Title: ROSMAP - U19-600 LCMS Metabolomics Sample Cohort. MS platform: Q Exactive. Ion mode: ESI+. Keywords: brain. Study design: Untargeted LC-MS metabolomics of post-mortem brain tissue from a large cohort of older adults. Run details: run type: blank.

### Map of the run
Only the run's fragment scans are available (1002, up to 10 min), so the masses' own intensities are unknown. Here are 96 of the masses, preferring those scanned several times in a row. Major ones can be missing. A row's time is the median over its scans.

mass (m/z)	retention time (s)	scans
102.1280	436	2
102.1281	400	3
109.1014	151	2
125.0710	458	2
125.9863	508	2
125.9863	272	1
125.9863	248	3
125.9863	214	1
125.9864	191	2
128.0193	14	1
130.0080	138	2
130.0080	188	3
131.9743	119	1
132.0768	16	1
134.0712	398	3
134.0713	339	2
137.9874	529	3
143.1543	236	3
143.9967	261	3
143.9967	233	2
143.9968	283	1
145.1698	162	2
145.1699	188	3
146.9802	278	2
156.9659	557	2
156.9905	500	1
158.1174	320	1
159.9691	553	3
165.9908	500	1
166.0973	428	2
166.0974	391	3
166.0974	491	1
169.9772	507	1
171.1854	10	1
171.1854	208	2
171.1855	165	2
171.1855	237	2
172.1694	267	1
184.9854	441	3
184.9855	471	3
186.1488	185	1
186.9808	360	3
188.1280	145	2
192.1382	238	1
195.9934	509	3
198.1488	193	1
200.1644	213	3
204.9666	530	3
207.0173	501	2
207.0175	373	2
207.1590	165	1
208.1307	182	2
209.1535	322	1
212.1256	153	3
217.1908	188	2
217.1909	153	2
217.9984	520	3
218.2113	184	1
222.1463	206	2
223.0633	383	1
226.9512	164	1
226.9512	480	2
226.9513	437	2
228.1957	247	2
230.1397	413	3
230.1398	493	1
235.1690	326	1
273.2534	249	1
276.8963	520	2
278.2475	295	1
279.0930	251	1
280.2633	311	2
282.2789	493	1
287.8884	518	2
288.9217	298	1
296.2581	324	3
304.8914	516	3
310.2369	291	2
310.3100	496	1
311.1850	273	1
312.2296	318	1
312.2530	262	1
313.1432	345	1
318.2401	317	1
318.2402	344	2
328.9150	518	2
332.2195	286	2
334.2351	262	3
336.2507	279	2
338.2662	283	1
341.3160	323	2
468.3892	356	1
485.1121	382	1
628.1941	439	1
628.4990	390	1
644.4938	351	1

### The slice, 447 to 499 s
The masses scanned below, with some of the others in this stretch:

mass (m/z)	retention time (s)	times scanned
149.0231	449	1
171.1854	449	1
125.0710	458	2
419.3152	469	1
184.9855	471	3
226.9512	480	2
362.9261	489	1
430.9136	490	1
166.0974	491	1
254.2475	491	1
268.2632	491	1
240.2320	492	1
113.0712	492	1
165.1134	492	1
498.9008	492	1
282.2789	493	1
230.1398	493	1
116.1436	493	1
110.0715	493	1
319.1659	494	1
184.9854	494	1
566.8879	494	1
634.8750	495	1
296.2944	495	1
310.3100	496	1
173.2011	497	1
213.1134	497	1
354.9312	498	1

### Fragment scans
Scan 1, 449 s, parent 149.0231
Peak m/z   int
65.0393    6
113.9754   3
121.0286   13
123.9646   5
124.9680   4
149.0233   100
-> Ion formula C8H5O3+; adduct and structure open. May be an in-source fragment. (p = 1.00).
Annotated peaks: 65.0393 C5H5+; 121.0286 C7H5O2+; 149.0233 C8H5O3+ (precursor)

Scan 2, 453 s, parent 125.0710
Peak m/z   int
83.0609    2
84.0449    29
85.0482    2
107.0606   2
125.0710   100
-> Ion formula C6H9N2O+; adduct and structure open. (p = 1.00).
Annotated peaks: 83.0609 C4H7N2+; 84.0449 C4H6NO+; 107.0606 C6H7N2+; 125.0710 C6H9N2O+ (precursor)

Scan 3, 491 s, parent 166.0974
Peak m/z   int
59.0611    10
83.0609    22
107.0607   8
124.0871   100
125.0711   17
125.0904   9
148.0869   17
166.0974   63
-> Ion C8H12N3O+, likely [M+H]+ of C8H11N3O; structure open. (p = 0.88).
Structure candidates for C8H11N3O [M+H]+, most likely first: N-(2,5-dimethylpyrimidin-4-yl)acetamide, CC(=O)Nc1nc(C)ncc1C (in silico) 0.09; CC(=O)Nc1cnc(C)nc1C (in silico) 0.04; CC(=O)Nc1nc(C)cnc1C (in silico) 0.04; not listed 0.83
Annotated peaks: 59.0611 C2H7N2+; 83.0609 C4H7N2+; 107.0607 C6H7N2+; 124.0871 C6H10N3+; 125.0711 C6H9N2O+; 148.0869 C8H10N3+; 166.0974 C8H12N3O+ (precursor)

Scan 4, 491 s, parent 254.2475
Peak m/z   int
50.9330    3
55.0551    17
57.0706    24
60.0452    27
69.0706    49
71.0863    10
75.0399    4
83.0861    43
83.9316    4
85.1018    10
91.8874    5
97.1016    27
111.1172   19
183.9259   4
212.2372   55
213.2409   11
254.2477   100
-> Ion formula C16H32NO+; adduct and structure open. (p = 1.00).
Annotated peaks: 55.0551 C4H7+; 57.0706 C4H9+; 60.0452 C2H6NO+; 69.0706 C5H9+; 71.0863 C5H11+; 83.0861 C6H11+; 85.1018 C6H13+; 97.1016 C7H13+; 111.1172 C8H15+; 212.2372 C14H30N+; 254.2477 C16H32NO+ (precursor)

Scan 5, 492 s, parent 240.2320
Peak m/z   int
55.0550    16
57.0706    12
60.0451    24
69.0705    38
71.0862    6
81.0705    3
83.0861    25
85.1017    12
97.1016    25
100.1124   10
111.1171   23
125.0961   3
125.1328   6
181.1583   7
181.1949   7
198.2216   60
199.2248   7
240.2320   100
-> Ion formula C15H30NO+; adduct and structure open. (p = 1.00).
Annotated peaks: 55.0550 C4H7+; 57.0706 C4H9+; 60.0451 C2H6NO+; 69.0705 C5H9+; 71.0862 C5H11+; 81.0705 C6H9+; 83.0861 C6H11+; 85.1017 C6H13+; 97.1016 C7H13+; 100.1124 C6H14N+; 111.1171 C8H15+; 125.0961 C8H13O+; 125.1328 C9H17+; 181.1583 C12H21O+; 181.1949 C13H25+; 198.2216 C13H28N+; 240.2320 C15H30NO+ (precursor)

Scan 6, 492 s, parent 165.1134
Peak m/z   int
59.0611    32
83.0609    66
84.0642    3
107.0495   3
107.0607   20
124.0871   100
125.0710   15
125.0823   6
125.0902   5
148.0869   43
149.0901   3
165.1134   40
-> Ion formula C8H13N4+; adduct and structure open. (p = 1.00).
Annotated peaks: 59.0611 C2H7N2+; 83.0609 C4H7N2+; 107.0607 C6H7N2+; 124.0871 C6H10N3+; 125.0823 C5H9N4+; 148.0869 C8H10N3+; 165.1134 C8H13N4+ (precursor)

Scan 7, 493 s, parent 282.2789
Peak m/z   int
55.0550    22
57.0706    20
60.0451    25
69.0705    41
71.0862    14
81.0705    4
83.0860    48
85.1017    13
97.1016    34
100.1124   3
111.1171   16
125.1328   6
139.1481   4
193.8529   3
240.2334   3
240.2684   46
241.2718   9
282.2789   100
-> Ion formula C18H36NO+; adduct and structure open. (p = 1.00).
Structure candidates, most likely first: N-[(E)-hexadec-2-enyl]acetamide, CCCCCCCCCCCCCC=CCNC(C)=O as [M+H]+ 0.26; N-[(2S,3R)-3-hydroxyhexadecan-2-yl]acetamide, CCCCCCCCCCCCCC(O)C(C)NC(C)=O as [M+H-H2O]+ 0.08; not listed 0.66
Annotated peaks: 55.0550 C4H7+; 57.0706 C4H9+; 60.0451 C2H6NO+; 69.0705 C5H9+; 71.0862 C5H11+; 81.0705 C6H9+; 83.0860 C6H11+; 85.1017 C6H13+; 97.1016 C7H13+; 100.1124 C6H14N+; 111.1171 C8H15+; 125.1328 C9H17+; 139.1481 C10H19+; 240.2334 C15H30NO+; 240.2684 C16H34N+; 282.2789 C18H36NO+ (precursor)

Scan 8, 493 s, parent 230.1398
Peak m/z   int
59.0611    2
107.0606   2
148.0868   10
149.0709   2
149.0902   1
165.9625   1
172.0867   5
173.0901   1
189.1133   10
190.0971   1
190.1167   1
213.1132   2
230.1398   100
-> Ion formula C12H16N5+; adduct and structure open. (p = 0.94).
Annotated peaks: 59.0611 C2H7N2+; 107.0606 C6H7N2+; 148.0868 C8H10N3+; 149.0709 C6H7N5+•; 172.0867 C10H10N3+; 189.1133 C10H13N4+; 213.1132 C12H13N4+; 230.1398 C12H16N5+ (precursor)

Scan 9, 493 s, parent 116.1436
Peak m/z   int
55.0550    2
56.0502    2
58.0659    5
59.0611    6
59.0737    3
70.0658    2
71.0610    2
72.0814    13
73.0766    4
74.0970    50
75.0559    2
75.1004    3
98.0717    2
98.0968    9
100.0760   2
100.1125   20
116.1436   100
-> Ion formula C7H18N+; adduct and structure open. (p = 0.98). Likely class: Organonitrogen compounds.
Structure candidates for C7H17N [M+H]+, most likely first: Tuaminoheptane, CCCCCC(C)N 0.06; CCCN(CC)CC 0.04; not listed 0.90
Annotated peaks: 58.0659 C3H8N+; 72.0814 C4H10N+; 74.0970 C4H12N+; 100.1125 C6H14N+; 116.1436 C7H18N+ (precursor)

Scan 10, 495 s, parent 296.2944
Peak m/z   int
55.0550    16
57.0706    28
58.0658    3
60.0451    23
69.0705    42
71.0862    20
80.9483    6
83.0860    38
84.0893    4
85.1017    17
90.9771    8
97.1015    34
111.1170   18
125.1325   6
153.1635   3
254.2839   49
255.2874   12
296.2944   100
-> Ion formula C19H38NO+; adduct and structure open. (p = 1.00).
Annotated peaks: 55.0550 C4H7+; 57.0706 C4H9+; 58.0658 C3H8N+; 60.0451 C2H6NO+; 69.0705 C5H9+; 71.0862 C5H11+; 83.0860 C6H11+; 85.1017 C6H13+; 97.1015 C7H13+; 111.1170 C8H15+; 125.1325 C9H17+; 153.1635 C11H21+; 254.2839 C17H36N+; 296.2944 C19H38NO+ (precursor)

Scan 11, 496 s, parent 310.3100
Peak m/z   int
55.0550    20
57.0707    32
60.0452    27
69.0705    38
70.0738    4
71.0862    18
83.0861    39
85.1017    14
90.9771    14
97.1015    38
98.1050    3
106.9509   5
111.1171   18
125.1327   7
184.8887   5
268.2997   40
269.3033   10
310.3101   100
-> Ion formula C20H40NO+; adduct and structure open. (p = 1.00).
Annotated peaks: 55.0550 C4H7+; 57.0707 C4H9+; 60.0452 C2H6NO+; 69.0705 C5H9+; 71.0862 C5H11+; 83.0861 C6H11+; 85.1017 C6H13+; 97.1015 C7H13+; 111.1171 C8H15+; 125.1327 C9H17+; 268.2997 C18H38N+; 310.3101 C20H40NO+ (precursor)

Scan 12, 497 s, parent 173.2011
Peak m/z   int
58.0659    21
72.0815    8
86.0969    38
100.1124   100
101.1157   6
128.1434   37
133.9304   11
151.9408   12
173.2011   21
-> Ion C10H25N2+, likely [M+H]+ of C10H24N2; structure open. (p = 0.99). Likely class: Organonitrogen compounds.
Structure candidates for C10H24N2 [M+H]+, most likely first: 1-N,1-N,3-N-triethylbutane-1,3-diamine, CCNC(C)CCN(CC)CC 0.11; not listed 0.89
Annotated peaks: 58.0659 C3H8N+; 72.0815 C4H10N+; 86.0969 C5H12N+; 100.1124 C6H14N+; 128.1434 C8H18N+; 173.2011 C10H25N2+ (precursor)

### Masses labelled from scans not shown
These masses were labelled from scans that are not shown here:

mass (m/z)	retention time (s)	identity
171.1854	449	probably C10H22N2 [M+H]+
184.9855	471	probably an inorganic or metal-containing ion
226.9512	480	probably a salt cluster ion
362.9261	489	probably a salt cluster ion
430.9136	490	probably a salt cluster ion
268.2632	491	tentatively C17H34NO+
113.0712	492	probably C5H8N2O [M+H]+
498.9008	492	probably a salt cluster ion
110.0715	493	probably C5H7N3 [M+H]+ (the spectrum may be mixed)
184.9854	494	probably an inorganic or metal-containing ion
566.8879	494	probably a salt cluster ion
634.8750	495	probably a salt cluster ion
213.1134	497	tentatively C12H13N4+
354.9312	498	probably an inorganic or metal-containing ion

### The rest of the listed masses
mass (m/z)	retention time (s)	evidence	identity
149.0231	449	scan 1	C8H5O3+
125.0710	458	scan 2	C6H9N2O+
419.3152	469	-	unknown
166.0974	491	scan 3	probably C8H11N3O [M+H]+
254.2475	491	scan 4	C16H32NO+
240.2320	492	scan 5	C15H30NO+
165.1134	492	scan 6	C8H13N4+
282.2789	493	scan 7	C18H36NO+
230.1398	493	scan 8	C12H16N5+
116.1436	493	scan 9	C7H18N+
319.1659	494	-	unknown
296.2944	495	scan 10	C19H38NO+
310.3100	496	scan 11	C20H40NO+
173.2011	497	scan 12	probably C10H24N2 [M+H]+